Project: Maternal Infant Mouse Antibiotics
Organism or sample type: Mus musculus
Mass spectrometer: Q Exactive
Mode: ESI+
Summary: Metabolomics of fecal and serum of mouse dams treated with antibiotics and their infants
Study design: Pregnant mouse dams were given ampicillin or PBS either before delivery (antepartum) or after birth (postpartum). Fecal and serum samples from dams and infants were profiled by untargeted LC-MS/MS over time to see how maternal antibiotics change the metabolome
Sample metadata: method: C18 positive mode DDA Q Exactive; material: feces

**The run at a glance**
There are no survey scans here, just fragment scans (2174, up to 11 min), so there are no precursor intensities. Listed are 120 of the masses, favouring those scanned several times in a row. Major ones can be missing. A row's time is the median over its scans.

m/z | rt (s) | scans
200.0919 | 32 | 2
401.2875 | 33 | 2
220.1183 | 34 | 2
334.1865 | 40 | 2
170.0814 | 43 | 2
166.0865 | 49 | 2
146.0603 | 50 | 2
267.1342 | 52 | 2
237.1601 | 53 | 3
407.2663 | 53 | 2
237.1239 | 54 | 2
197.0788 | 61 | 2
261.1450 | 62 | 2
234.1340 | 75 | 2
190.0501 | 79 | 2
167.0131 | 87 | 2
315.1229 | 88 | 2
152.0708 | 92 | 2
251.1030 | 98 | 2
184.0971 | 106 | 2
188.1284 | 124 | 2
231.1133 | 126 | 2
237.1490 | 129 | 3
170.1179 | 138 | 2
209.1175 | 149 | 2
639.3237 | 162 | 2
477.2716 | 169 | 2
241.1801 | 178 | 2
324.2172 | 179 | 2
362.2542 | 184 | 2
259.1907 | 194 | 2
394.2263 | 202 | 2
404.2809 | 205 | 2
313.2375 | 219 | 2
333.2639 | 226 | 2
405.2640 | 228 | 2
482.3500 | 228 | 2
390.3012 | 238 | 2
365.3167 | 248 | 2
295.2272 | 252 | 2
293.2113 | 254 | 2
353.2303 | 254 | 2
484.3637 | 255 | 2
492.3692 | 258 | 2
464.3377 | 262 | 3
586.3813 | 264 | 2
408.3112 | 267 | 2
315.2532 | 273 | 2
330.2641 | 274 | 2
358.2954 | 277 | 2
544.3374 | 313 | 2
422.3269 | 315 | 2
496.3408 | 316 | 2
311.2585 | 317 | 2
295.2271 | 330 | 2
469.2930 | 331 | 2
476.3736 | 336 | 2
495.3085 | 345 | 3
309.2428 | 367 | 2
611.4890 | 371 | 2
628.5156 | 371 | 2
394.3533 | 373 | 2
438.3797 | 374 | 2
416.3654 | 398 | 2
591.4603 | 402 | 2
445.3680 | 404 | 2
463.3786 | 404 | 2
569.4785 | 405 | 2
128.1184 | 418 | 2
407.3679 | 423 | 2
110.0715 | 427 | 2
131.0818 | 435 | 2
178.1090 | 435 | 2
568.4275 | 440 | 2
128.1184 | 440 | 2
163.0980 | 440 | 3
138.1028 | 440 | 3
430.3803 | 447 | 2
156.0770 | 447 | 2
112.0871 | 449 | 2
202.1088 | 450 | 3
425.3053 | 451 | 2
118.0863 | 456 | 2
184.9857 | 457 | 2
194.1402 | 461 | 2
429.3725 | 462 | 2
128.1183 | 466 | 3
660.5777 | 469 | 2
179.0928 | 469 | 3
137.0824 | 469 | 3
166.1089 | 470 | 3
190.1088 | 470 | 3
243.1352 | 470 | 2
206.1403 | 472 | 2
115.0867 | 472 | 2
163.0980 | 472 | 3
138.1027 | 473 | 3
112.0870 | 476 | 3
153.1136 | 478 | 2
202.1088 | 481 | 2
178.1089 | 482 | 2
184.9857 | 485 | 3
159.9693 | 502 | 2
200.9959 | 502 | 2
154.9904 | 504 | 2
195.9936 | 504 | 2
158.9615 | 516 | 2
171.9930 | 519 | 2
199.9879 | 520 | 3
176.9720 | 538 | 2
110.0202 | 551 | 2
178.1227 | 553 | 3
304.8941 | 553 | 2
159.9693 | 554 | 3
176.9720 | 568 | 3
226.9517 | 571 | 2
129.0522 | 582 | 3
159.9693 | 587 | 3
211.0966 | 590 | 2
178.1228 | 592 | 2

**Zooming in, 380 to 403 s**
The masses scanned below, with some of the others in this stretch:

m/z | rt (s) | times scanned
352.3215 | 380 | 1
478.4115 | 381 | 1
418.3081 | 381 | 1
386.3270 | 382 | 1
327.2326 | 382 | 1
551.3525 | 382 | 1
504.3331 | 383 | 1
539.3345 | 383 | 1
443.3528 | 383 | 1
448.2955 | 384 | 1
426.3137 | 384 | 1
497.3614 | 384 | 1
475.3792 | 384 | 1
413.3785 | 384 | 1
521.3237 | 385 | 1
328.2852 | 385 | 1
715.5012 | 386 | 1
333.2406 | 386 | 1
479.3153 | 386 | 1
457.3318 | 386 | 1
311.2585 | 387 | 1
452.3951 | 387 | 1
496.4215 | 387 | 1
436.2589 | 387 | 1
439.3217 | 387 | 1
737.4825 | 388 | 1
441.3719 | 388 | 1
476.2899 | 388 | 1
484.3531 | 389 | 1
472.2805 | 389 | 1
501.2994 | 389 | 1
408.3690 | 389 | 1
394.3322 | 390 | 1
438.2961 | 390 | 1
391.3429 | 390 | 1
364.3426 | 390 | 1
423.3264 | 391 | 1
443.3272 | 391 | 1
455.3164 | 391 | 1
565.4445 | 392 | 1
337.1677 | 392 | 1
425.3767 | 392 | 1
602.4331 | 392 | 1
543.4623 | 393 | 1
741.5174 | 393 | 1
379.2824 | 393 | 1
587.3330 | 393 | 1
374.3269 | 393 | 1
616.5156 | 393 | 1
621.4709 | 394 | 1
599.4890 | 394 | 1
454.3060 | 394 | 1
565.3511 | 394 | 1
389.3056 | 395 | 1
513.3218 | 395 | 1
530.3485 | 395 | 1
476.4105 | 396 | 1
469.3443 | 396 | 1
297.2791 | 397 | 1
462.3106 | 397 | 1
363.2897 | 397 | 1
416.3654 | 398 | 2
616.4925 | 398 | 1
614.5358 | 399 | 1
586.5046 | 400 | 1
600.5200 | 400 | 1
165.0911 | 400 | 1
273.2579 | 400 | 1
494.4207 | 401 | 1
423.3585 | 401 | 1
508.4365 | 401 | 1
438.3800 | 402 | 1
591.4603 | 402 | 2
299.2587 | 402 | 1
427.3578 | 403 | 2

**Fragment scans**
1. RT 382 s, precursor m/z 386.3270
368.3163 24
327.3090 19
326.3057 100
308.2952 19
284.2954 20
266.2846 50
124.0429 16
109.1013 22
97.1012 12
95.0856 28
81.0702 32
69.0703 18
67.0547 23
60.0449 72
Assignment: The ion is C22H44NO4+. (p = 1.00). Class: Carboxylic acids and derivatives.
Peak assignments:
m/z 368.3163 C22H42NO3+ (loss of H2O)
m/z 326.3057 C20H40NO2+ (loss of C2H4O2)
m/z 308.2952 C20H38NO+ (loss of C2H6O3)
m/z 284.2954 C18H38NO+ (loss of C4H6O3)
m/z 266.2846 C18H36N+ (loss of C4H8O4)
m/z 109.1013 C8H13+
m/z 97.1012 C7H13+
m/z 95.0856 C7H11+
m/z 81.0702 C6H9+
m/z 69.0703 C5H9+
m/z 67.0547 C5H7+
m/z 60.0449 C2H6NO+

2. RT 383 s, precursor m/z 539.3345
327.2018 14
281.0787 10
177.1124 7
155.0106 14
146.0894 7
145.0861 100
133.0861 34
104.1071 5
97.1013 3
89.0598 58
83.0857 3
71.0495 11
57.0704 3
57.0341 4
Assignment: Best ion formula, uncertain: C26H52O9P+.
Peak assignments:
m/z 281.0787 C10H18O7P+
m/z 177.1124 C8H17O4+
m/z 155.0106 C3H8O5P+
m/z 145.0861 C7H13O3+
m/z 89.0598 C4H9O2+
m/z 71.0495 C4H7O+
m/z 57.0341 C3H5O+

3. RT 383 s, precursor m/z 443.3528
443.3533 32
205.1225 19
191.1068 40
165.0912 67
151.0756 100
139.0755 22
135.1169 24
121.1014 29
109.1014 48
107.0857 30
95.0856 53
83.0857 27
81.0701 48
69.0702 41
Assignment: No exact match. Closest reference: ergocalciferol, C=C1CCC(O)CC1=CC=C1CCCC2(C)C1CCC2C(C)C=CC(C)C(C)C ([M+H]+ 397.3465), shifted by +46.0055 (+CH2O2). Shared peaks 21, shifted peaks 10. So [M+H]+ of C29H46O3. Treat the relationship as a lead only.
Peak assignments:
m/z 443.3533 precursor
m/z 205.1225 C13H17O2+
m/z 191.1068 C12H15O2+
m/z 165.0912 C10H13O2+
m/z 151.0756 C9H11O2+
m/z 139.0755 C8H11O2+
m/z 109.1014 C8H13+
m/z 107.0857 C8H11+
m/z 95.0856 C7H11+
m/z 83.0857 C6H11+
m/z 81.0701 C6H9+
m/z 69.0702 C5H9+

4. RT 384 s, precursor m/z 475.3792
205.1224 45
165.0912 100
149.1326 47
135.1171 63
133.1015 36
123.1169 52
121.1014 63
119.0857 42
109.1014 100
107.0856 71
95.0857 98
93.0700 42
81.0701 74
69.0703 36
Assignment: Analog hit: Protopanaxadiol | CC(C)=CCCC(C)(O)C1CCC2(C)C1C(O)CC1C3(C)CCC(O)C(C)(C)C3CCC12C | [M+H-H2O]+ | delta +31.9898 | +O2. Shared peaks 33, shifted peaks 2. Ion formula C30H51O4+. Most simply two more oxygens, position undetermined. Treat the relationship as a lead only.
Peak assignments:
m/z 205.1224 C13H17O2+
m/z 165.0912 C10H13O2+
m/z 149.1326 C11H17+
m/z 123.1169 C9H15+
m/z 119.0857 C9H11+
m/z 109.1014 C8H13+
m/z 107.0856 C8H11+
m/z 95.0857 C7H11+
m/z 93.0700 C7H9+
m/z 81.0701 C6H9+
m/z 69.0703 C5H9+

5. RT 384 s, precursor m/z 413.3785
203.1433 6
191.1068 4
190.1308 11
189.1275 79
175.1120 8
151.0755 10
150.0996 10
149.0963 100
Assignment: [M+H-H2O]+ of C29H50O2; a weak lead is alpha-Tocopherol, Cc1c(C)c2c(c(C)c1O)CCC(C)(CCCC(C)CCCC(C)CCCC(C)C)O2 or something close to it. (p = 0.61). Class: Prenol lipids.
Peak assignments:
m/z 203.1433 C14H19O+
m/z 189.1275 C13H17O+
m/z 175.1120 C12H15O+
m/z 149.0963 C10H13O+

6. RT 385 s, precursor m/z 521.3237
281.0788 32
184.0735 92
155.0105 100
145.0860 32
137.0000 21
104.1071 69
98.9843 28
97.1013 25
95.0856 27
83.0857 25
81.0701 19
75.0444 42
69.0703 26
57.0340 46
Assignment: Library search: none. No formula scored well. Small ions: 145.0860 C7H13O3+, 104.1071 C5H14NO+, 97.1013 C7H13+, 95.0856 C7H11+, 83.0857 C6H11+, 81.0701 C6H9+, 75.0444 C3H7O2+, 69.0703 C5H9+, 57.0340 C3H5O+.

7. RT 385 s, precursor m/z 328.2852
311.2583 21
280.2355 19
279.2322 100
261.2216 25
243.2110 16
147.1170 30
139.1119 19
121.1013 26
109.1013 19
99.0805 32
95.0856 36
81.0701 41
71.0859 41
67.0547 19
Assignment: Likely formula C19H34O3 ([M+NH4]+, ion C19H38NO3+). (p = 0.90).
Peak assignments:
m/z 311.2583 C19H35O3+ (loss of NH3)
m/z 279.2322 C18H31O2+
m/z 261.2216 C18H29O+
m/z 243.2110 C18H27+
m/z 147.1170 C11H15+
m/z 139.1119 C9H15O+ (loss of C10H23NO2)
m/z 109.1013 C8H13+
m/z 99.0805 C6H11O+
m/z 95.0856 C7H11+
m/z 81.0701 C6H9+
m/z 71.0859 C5H11+
m/z 67.0547 C5H7+

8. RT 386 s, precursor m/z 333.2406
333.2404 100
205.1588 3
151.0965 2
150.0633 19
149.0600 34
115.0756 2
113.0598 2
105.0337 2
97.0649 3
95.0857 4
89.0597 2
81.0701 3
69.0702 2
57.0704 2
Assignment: Comes out with scan 7, and together they fit one molecule, C19H34O3, as [M+NH4]+ there and [M+Na]+ here. That would make the ion C19H34NaO3+.

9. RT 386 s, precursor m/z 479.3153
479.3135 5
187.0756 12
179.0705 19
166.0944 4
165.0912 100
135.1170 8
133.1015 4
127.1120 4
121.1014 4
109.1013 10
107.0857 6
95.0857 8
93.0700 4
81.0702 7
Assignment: Likely formula C29H44O4 ([M+Na]+, ion C29H44NaO4+). This ion alone may not settle the call. (p = 0.75).
Peak assignments:
m/z 479.3135 precursor
m/z 187.0756 C12H11O2+
m/z 179.0705 C10H11O3+
m/z 165.0912 C10H13O2+
m/z 127.1120 C8H15O+
m/z 109.1013 C8H13+
m/z 107.0857 C8H11+
m/z 95.0857 C7H11+
m/z 93.0700 C7H9+
m/z 81.0702 C6H9+

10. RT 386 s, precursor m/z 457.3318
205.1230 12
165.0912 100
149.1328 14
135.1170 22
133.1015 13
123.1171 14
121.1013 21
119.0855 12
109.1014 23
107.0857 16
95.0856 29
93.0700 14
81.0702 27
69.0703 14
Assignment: Comes out with scan 9, and the two masses fit one molecule, C29H44O4, as [M+Na]+ there and [M+H]+ here. The ion is then C29H45O4+.
Peak assignments:
m/z 205.1230 C13H17O2+
m/z 165.0912 C10H13O2+
m/z 149.1328 C11H17+
m/z 123.1171 C9H15+
m/z 119.0855 C9H11+
m/z 109.1014 C8H13+
m/z 107.0857 C8H11+
m/z 95.0856 C7H11+
m/z 93.0700 C7H9+
m/z 81.0702 C6H9+
m/z 69.0703 C5H9+

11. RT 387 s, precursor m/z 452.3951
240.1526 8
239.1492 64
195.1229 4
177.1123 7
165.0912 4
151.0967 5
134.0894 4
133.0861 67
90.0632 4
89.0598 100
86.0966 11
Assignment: Likely CCCCCCCCCCCCCCOCCOCCOCCOCCOCCO or a close isomer (C24H50O6, [M+NH4]+). (p = 0.74). Class: Organooxygen compounds.
Peak assignments:
m/z 239.1492 C10H23O6+
m/z 195.1229 C8H19O5+
m/z 151.0967 C6H15O4+

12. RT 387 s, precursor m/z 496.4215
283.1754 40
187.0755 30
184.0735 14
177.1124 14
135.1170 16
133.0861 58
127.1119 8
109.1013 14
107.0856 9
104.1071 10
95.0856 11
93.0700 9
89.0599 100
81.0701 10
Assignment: Likely formula C26H54O7 ([M+NH4]+, ion C26H58NO7+). A better scan would help confirm this. (p = 0.85).
Chance of each structure for C26H54O7 [M+NH4]+:
3,6,9,12,15,18-Hexaoxadotriacontan-1-ol, CCCCCCCCCCCCCCOCCOCCOCCOCCOCCOCCO: 0.28
CCCCCCCCCCCCC(C)OCCOCCOCCOCCOCCOCCO (in silico): 0.05
none of these: 0.67
Peak assignments:
m/z 283.1754 C12H27O7+
m/z 127.1119 C8H15O+
m/z 109.1013 C8H13+
m/z 107.0856 C8H11+
m/z 95.0856 C7H11+
m/z 93.0700 C7H9+
m/z 81.0701 C6H9+

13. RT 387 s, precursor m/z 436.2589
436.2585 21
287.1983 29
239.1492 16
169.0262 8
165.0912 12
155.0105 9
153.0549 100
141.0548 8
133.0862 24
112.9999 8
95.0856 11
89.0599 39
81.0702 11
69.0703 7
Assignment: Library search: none. No formula scored well. Small ions: 165.0912 C10H13O2+, 153.0549 C8H9O3+, 141.0548 C7H9O3+, 95.0856 C7H11+, 89.0599 C4H9O2+, 81.0702 C6H9+, 69.0703 C5H9+.

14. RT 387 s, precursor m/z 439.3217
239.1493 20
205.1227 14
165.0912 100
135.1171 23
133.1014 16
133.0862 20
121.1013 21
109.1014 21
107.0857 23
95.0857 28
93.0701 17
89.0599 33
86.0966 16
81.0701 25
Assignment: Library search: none. No formula scored well. Small ions: 165.0912 C10H13O2+, 109.1014 C8H13+, 107.0857 C8H11+, 95.0857 C7H11+, 93.0701 C7H9+, 89.0599 C4H9O2+, 86.0966 C5H12N+, 81.0701 C6H9+.

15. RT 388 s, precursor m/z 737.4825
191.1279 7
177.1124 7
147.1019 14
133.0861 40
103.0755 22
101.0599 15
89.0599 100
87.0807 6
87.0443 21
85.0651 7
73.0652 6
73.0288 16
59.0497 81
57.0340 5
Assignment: Likely formula C40H66N4O7 ([M+Na]+, ion C40H66N4NaO7+). (p = 0.87). Class: Polypeptides. This ion alone may not settle the call.
Peak assignments:
m/z 147.1019 C7H15O3+
m/z 103.0755 C5H11O2+
m/z 101.0599 C5H9O2+
m/z 87.0807 C5H11O+
m/z 87.0443 C4H7O2+
m/z 85.0651 C5H9O+
m/z 73.0652 C4H9O+
m/z 73.0288 C3H5O2+
m/z 59.0497 C3H7O+
m/z 57.0340 C3H5O+

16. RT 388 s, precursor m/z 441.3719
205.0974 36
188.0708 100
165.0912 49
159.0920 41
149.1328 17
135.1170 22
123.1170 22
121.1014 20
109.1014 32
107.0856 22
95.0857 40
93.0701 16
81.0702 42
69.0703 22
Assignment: The ion is C30H49O2+. (p = 0.99). Class: Prenol lipids.
Peak assignments:
m/z 165.0912 C10H13O2+
m/z 149.1328 C11H17+
m/z 123.1170 C9H15+
m/z 109.1014 C8H13+
m/z 107.0856 C8H11+
m/z 95.0857 C7H11+
m/z 93.0701 C7H9+
m/z 81.0702 C6H9+
m/z 69.0703 C5H9+

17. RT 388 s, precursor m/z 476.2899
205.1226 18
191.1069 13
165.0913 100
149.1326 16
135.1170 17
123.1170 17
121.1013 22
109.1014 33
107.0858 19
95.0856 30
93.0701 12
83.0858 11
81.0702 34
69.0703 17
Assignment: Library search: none. No formula scored well. Small ions: 165.0913 C10H13O2+, 149.1326 C11H17+, 123.1170 C9H15+, 109.1014 C8H13+, 107.0858 C8H11+, 95.0856 C7H11+, 93.0701 C7H9+, 83.0858 C6H11+, 81.0702 C6H9+, 69.0703 C5H9+.

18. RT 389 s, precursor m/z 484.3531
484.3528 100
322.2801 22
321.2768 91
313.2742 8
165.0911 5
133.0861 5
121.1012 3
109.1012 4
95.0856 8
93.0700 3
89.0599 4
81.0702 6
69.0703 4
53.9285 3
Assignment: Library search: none. No formula scored well. Small ions: 95.0856 C7H11+, 81.0702 C6H9+.

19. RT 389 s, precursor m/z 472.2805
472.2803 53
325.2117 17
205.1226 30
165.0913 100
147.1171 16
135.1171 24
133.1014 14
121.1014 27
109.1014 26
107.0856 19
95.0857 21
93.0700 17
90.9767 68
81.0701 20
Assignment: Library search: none. No formula scored well. Small ions: 165.0913 C10H13O2+, 147.1171 C11H15+, 109.1014 C8H13+, 107.0856 C8H11+, 95.0857 C7H11+, 93.0700 C7H9+, 81.0701 C6H9+.

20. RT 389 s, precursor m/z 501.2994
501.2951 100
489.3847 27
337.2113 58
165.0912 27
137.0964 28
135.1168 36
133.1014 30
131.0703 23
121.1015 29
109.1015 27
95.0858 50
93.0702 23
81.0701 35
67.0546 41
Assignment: Best ion formula, uncertain: C31H42NaO4+. This ion alone may not settle the call. (p = 0.73).
Peak assignments:
m/z 501.2951 precursor
m/z 165.0912 C10H13O2+
m/z 137.0964 C9H13O+
m/z 131.0703 C6H11O3+
m/z 109.1015 C8H13+
m/z 95.0858 C7H11+
m/z 93.0702 C7H9+
m/z 81.0701 C6H9+
m/z 67.0546 C5H7+

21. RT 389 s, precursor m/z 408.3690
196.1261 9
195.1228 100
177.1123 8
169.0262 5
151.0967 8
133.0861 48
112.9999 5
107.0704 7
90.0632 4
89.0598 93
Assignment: [M+NH4]+ of C22H46O5; a weak lead is 2-[2-[2-(2-tetradecoxyethoxy)ethoxy]ethoxy]ethanol, CCCCCCCCCCCCCCOCCOCCOCCOCCO or something close to it. (p = 0.64). Class: Organooxygen compounds.
Peak assignments:
m/z 195.1228 C8H19O5+
m/z 151.0967 C6H15O4+
m/z 107.0704 C4H11O3+

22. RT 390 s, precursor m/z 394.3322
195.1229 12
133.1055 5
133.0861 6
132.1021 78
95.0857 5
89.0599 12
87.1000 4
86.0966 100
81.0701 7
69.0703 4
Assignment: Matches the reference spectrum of FA 18:2 amide of leucine: C24H43NO3, ion [M+H]+. Double-bond position and branching are not determined. Belongs to N-acyl amide.
Peak assignments:
m/z 132.1021 C6H14NO2+
m/z 95.0857 C7H11+
m/z 86.0966 C5H12N+
m/z 81.0701 C6H9+
m/z 69.0703 C5H9+

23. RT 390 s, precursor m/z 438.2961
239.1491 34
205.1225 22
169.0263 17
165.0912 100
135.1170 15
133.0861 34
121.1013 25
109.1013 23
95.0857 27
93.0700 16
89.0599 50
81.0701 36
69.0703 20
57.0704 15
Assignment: Elutes with scan 22, and together they fit one molecule, C24H43NO3, as [M+H]+ there and [M+2Na-H]+ here. Without that clue: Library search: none. No formula scored well. Small ions: 165.0912 C10H13O2+, 109.1013 C8H13+, 95.0857 C7H11+, 93.0700 C7H9+, 89.0599 C4H9O2+, 81.0701 C6H9+, 69.0703 C5H9+, 57.0704 C4H9+.

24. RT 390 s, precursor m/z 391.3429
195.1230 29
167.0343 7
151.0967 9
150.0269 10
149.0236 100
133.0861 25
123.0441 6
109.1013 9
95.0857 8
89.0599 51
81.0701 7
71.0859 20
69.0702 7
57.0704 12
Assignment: Comes out with scan 21, and the two masses fit one molecule, C22H46O5, as [M+NH4]+ there and [M+H]+ here. That would make the ion C22H47O5+.
Peak assignments:
m/z 195.1230 C8H19O5+ (loss of C14H28)
m/z 151.0967 C6H15O4+
m/z 109.1013 C8H13+
m/z 95.0857 C7H11+
m/z 81.0701 C6H9+
m/z 71.0859 C5H11+
m/z 69.0702 C5H9+
m/z 57.0704 C4H9+

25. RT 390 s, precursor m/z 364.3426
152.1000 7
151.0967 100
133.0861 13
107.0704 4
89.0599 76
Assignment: [M+NH4]+ of C20H42O4; a weak lead is 2-[2-(2-tetradecoxyethoxy)ethoxy]ethanol, CCCCCCCCCCCCCCOCCOCCOCCO or something close to it. (p = 0.59). Class: Organooxygen compounds.
Peak assignments:
m/z 151.0967 C6H15O4+

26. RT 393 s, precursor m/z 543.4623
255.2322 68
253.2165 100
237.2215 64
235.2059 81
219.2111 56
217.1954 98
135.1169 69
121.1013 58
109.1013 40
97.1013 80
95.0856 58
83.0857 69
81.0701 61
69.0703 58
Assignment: C32H63O6+ fits the precursor's mass; [M+H]+ of C32H62O6. Structure not assigned.
Peak assignments:
m/z 255.2322 C16H31O2+
m/z 253.2165 C16H29O2+
m/z 237.2215 C16H29O+
m/z 235.2059 C16H27O+
m/z 219.2111 C16H27+
m/z 217.1954 C16H25+
m/z 109.1013 C8H13+
m/z 97.1013 C7H13+
m/z 95.0856 C7H11+
m/z 83.0857 C6H11+
m/z 81.0701 C6H9+
m/z 69.0703 C5H9+

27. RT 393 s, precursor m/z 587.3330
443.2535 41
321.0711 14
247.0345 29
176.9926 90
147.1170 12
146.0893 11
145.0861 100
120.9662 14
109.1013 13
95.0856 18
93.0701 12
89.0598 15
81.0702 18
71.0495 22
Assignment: Best ion formula, uncertain: C28H53NaO9P+.
Peak assignments:
m/z 443.2535 C21H41NaO6P+ (loss of C7H12O3)
m/z 247.0345 C7H13NaO6P+
m/z 176.9926 C3H7NaO5P+
m/z 147.1170 C11H15+
m/z 145.0861 C7H13O3+
m/z 109.1013 C8H13+
m/z 95.0856 C7H11+
m/z 93.0701 C7H9+
m/z 89.0598 C4H9O2+
m/z 81.0702 C6H9+
m/z 71.0495 C4H7O+

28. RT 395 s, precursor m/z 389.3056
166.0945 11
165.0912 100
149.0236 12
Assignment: The ion is C25H41O3+. (p = 0.93). Class: Benzopyrans.
Peak assignments:
m/z 165.0912 C10H13O2+
m/z 149.0236 C8H5O3+

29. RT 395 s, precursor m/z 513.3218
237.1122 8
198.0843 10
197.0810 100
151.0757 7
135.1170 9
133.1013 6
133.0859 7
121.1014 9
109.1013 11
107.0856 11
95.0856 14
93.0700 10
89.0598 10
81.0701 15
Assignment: Best ion formula, uncertain: C31H45O6+. (p = 0.78).
Peak assignments:
m/z 237.1122 C13H17O4+
m/z 197.0810 C10H13O4+
m/z 151.0757 C9H11O2+
m/z 109.1013 C8H13+
m/z 107.0856 C8H11+
m/z 95.0856 C7H11+
m/z 93.0700 C7H9+
m/z 81.0701 C6H9+

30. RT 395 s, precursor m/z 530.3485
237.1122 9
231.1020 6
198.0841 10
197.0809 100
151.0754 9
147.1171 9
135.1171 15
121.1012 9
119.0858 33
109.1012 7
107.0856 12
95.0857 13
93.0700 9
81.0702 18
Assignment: Best ion formula, uncertain: C31H48NO6+. (p = 0.70).
Peak assignments:
m/z 237.1122 C13H17O4+
m/z 231.1020 C14H15O3+
m/z 197.0809 C10H13O4+
m/z 151.0754 C9H11O2+
m/z 147.1171 C11H15+
m/z 119.0858 C9H11+
m/z 109.1012 C8H13+
m/z 107.0856 C8H11+
m/z 95.0857 C7H11+
m/z 93.0700 C7H9+
m/z 81.0702 C6H9+

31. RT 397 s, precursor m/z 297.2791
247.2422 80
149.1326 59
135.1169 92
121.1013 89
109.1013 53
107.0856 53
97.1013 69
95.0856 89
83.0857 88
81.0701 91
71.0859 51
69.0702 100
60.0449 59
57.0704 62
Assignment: The ion is C19H37O2+. (p = 1.00). Class: Fatty Acyls.
Peak assignments:
m/z 247.2422 C18H31+
m/z 149.1326 C11H17+
m/z 109.1013 C8H13+ (loss of C11H24O2)
m/z 107.0856 C8H11+
m/z 97.1013 C7H13+
m/z 95.0856 C7H11+
m/z 83.0857 C6H11+
m/z 81.0701 C6H9+
m/z 71.0859 C5H11+
m/z 69.0702 C5H9+
m/z 57.0704 C4H9+

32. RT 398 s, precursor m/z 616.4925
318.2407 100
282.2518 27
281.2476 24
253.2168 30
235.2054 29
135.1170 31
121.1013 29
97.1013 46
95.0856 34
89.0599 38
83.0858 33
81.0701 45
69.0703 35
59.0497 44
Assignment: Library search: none. No formula scored well. Small ions: 97.1013 C7H13+, 95.0856 C7H11+, 89.0599 C4H9O2+, 83.0858 C6H11+, 81.0701 C6H9+, 69.0703 C5H9+, 59.0497 C3H7O+.

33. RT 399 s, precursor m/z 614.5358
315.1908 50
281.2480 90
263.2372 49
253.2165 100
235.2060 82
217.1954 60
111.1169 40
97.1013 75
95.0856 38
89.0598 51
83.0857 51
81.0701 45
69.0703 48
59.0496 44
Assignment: A weak lead: FA 36:2;O4, C36H68O6, [M+NH4]+. (p = 0.50).
Peak assignments:
m/z 281.2480 C18H33O2+
m/z 263.2372 C18H31O+
m/z 253.2165 C16H29O2+
m/z 235.2060 C16H27O+
m/z 217.1954 C16H25+
m/z 111.1169 C8H15+
m/z 97.1013 C7H13+
m/z 95.0856 C7H11+
m/z 83.0857 C6H11+
m/z 81.0701 C6H9+
m/z 69.0703 C5H9+
m/z 59.0496 C3H7O+

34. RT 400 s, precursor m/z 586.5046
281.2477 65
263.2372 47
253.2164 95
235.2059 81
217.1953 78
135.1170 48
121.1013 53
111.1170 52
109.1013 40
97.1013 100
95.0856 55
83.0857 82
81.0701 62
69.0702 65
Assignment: Best ion formula, uncertain: C34H68NO6+. (p = 0.68).
Peak assignments:
m/z 281.2477 C18H33O2+
m/z 263.2372 C18H31O+
m/z 253.2164 C16H29O2+
m/z 235.2059 C16H27O+
m/z 217.1953 C16H25+
m/z 111.1170 C8H15+
m/z 109.1013 C8H13+
m/z 97.1013 C7H13+
m/z 95.0856 C7H11+
m/z 83.0857 C6H11+
m/z 81.0701 C6H9+
m/z 69.0702 C5H9+

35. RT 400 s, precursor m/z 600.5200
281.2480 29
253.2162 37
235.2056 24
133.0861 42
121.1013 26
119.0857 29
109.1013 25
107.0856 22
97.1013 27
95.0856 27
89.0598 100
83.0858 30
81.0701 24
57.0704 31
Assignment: Best ion formula, uncertain: C35H70NO6+.
Peak assignments:
m/z 281.2480 C18H33O2+
m/z 253.2162 C16H29O2+
m/z 235.2056 C16H27O+
m/z 119.0857 C9H11+
m/z 109.1013 C8H13+
m/z 107.0856 C8H11+
m/z 97.1013 C7H13+
m/z 95.0856 C7H11+
m/z 83.0858 C6H11+
m/z 81.0701 C6H9+
m/z 57.0704 C4H9+

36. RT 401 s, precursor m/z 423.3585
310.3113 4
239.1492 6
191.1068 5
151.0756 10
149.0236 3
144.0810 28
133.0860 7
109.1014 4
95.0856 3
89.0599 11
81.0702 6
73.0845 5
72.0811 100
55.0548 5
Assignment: Best formula C25H46N2O3 as [M+H]+; not identified further.
Peak assignments:
m/z 310.3113 C20H40NO+ (loss of C5H7NO2)
m/z 191.1068 C12H15O2+
m/z 151.0756 C9H11O2+
m/z 144.0810 C10H10N+
m/z 81.0702 C6H9+
m/z 72.0811 C4H10N+
m/z 55.0548 C4H7+

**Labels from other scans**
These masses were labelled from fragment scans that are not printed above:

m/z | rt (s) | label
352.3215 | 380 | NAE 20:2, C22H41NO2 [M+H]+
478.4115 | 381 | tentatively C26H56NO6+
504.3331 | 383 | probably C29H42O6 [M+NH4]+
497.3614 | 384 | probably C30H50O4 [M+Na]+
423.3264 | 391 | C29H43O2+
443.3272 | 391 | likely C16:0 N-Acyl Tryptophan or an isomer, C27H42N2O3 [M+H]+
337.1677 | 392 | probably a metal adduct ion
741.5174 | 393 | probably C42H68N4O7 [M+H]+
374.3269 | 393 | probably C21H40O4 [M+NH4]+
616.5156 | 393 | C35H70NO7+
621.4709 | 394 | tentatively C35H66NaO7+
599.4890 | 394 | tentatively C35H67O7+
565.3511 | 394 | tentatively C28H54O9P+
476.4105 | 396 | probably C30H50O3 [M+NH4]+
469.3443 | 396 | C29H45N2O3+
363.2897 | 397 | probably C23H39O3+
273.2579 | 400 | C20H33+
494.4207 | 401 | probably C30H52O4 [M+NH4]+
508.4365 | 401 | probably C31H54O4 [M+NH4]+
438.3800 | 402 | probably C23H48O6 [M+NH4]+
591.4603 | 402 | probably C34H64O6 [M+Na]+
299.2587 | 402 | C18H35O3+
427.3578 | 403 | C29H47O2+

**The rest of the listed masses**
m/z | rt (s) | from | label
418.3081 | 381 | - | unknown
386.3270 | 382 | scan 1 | C22H44NO4+
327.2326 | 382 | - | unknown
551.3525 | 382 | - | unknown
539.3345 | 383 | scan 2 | tentatively C26H52O9P+
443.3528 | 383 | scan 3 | probably C29H46O3 [M+H]+
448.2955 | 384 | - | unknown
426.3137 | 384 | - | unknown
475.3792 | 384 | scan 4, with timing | probably [M+H]+ of the molecule that gives 497.3614 (C30H50O4)
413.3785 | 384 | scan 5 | tentatively alpha-Tocopherol or an isomer, C29H50O2 [M+H-H2O]+
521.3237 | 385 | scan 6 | unknown
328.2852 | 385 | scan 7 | probably C19H34O3 [M+NH4]+
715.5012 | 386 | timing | probably [M+H]+ of the molecule that gives 737.4825 (C40H66N4O7)
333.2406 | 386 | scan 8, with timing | probably [M+Na]+ of the molecule that gives 328.2852 (C19H34O3)
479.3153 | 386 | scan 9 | probably C29H44O4 [M+Na]+
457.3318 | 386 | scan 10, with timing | probably [M+H]+ of the molecule that gives 479.3153 (C29H44O4)
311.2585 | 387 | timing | probably [M+H]+ of the molecule that gives 328.2852 (C19H34O3)
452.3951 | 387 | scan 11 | likely CCCCCCCCCCCCCCOCCOCCOCCOCCOCCO or an isomer, C24H50O6 [M+NH4]+, usually a lab contaminant
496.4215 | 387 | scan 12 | probably C26H54O7 [M+NH4]+
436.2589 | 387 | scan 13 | unknown
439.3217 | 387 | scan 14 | unknown
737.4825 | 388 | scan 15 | probably C40H66N4O7 [M+Na]+
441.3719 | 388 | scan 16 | C30H49O2+
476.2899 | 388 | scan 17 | unknown
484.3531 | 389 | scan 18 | unknown
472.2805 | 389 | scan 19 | unknown
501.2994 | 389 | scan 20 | tentatively C31H42NaO4+
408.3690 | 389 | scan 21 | tentatively 2-[2-[2-(2-tetradecoxyethoxy)ethoxy]ethoxy]ethanol or an isomer, C22H46O5 [M+NH4]+, usually a lab contaminant
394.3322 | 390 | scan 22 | putatively FA 18:2 amide of leucine, C24H43NO3 [M+H]+
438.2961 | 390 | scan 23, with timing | probably [M+2Na-H]+ of the molecule that gives 394.3322 (putatively FA 18:2 amide of leucine)
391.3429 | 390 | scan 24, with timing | probably [M+H]+ of the molecule that gives 408.3690 (C22H46O5), usually a lab contaminant
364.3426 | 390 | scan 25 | tentatively 2-[2-(2-tetradecoxyethoxy)ethoxy]ethanol or an isomer, C20H42O4 [M+NH4]+, usually a lab contaminant
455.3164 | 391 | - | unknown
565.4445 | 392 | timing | probably [M+Na]+ of the molecule that gives 543.4623 (C32H62O6)
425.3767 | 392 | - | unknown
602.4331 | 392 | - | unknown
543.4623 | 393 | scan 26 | probably C32H62O6 [M+H]+
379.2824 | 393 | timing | probably [M+Na]+ of the molecule that gives 374.3269 (C21H40O4)
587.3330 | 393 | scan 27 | tentatively C28H53NaO9P+
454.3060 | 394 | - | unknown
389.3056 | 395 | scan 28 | C25H41O3+
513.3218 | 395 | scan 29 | tentatively C31H45O6+
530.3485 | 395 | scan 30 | tentatively C31H48NO6+
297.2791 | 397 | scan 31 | C19H37O2+
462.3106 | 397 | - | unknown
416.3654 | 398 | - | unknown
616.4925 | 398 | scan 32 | unknown
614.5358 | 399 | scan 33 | tentatively FA 36:2;O4, C36H68O6 [M+NH4]+
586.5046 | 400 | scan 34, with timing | probably [M+NH4]+ of the molecule that gives 591.4603 (C34H64O6)
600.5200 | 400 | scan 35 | tentatively C35H70NO6+
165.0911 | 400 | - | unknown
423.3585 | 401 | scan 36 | probably C25H46N2O3 [M+H]+

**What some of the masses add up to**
- At 384 s, 2 masses probably come from one molecule, C30H50O4: 497.3614 [M+Na]+ and 475.3792 [M+H]+.
- At 385 s, 3 masses probably come from one molecule, C19H34O3: 328.2852 [M+NH4]+, 311.2585 [M+H]+ and 333.2406 [M+Na]+.
- At 386 s, 2 masses probably come from one molecule, C29H44O4: 479.3153 [M+Na]+ and 457.3318 [M+H]+.
- At 388 s, 2 masses probably come from one molecule, C40H66N4O7: 737.4825 [M+Na]+ and 715.5012 [M+H]+.
- At 389 s, 2 masses probably come from one molecule, tentatively 2-[2-[2-(2-tetradecoxyethoxy)ethoxy]ethoxy]ethanol or an isomer (C22H46O5), usually a lab contaminant: 408.3690 [M+NH4]+ and 391.3429 [M+H]+.
- At 390 s, 2 masses probably come from one molecule, putatively FA 18:2 amide of leucine (C24H43NO3): 394.3322 [M+H]+ and 438.2961 [M+2Na-H]+.
- At 393 s, 2 masses probably come from one molecule, C32H62O6: 543.4623 [M+H]+ and 565.4445 [M+Na]+.
- At 393 s, 2 masses probably come from one molecule, C21H40O4: 374.3269 [M+NH4]+ and 379.2824 [M+Na]+.
- At 402 s, 2 masses probably come from one molecule, C34H64O6: 591.4603 [M+Na]+ and 586.5046 [M+NH4]+.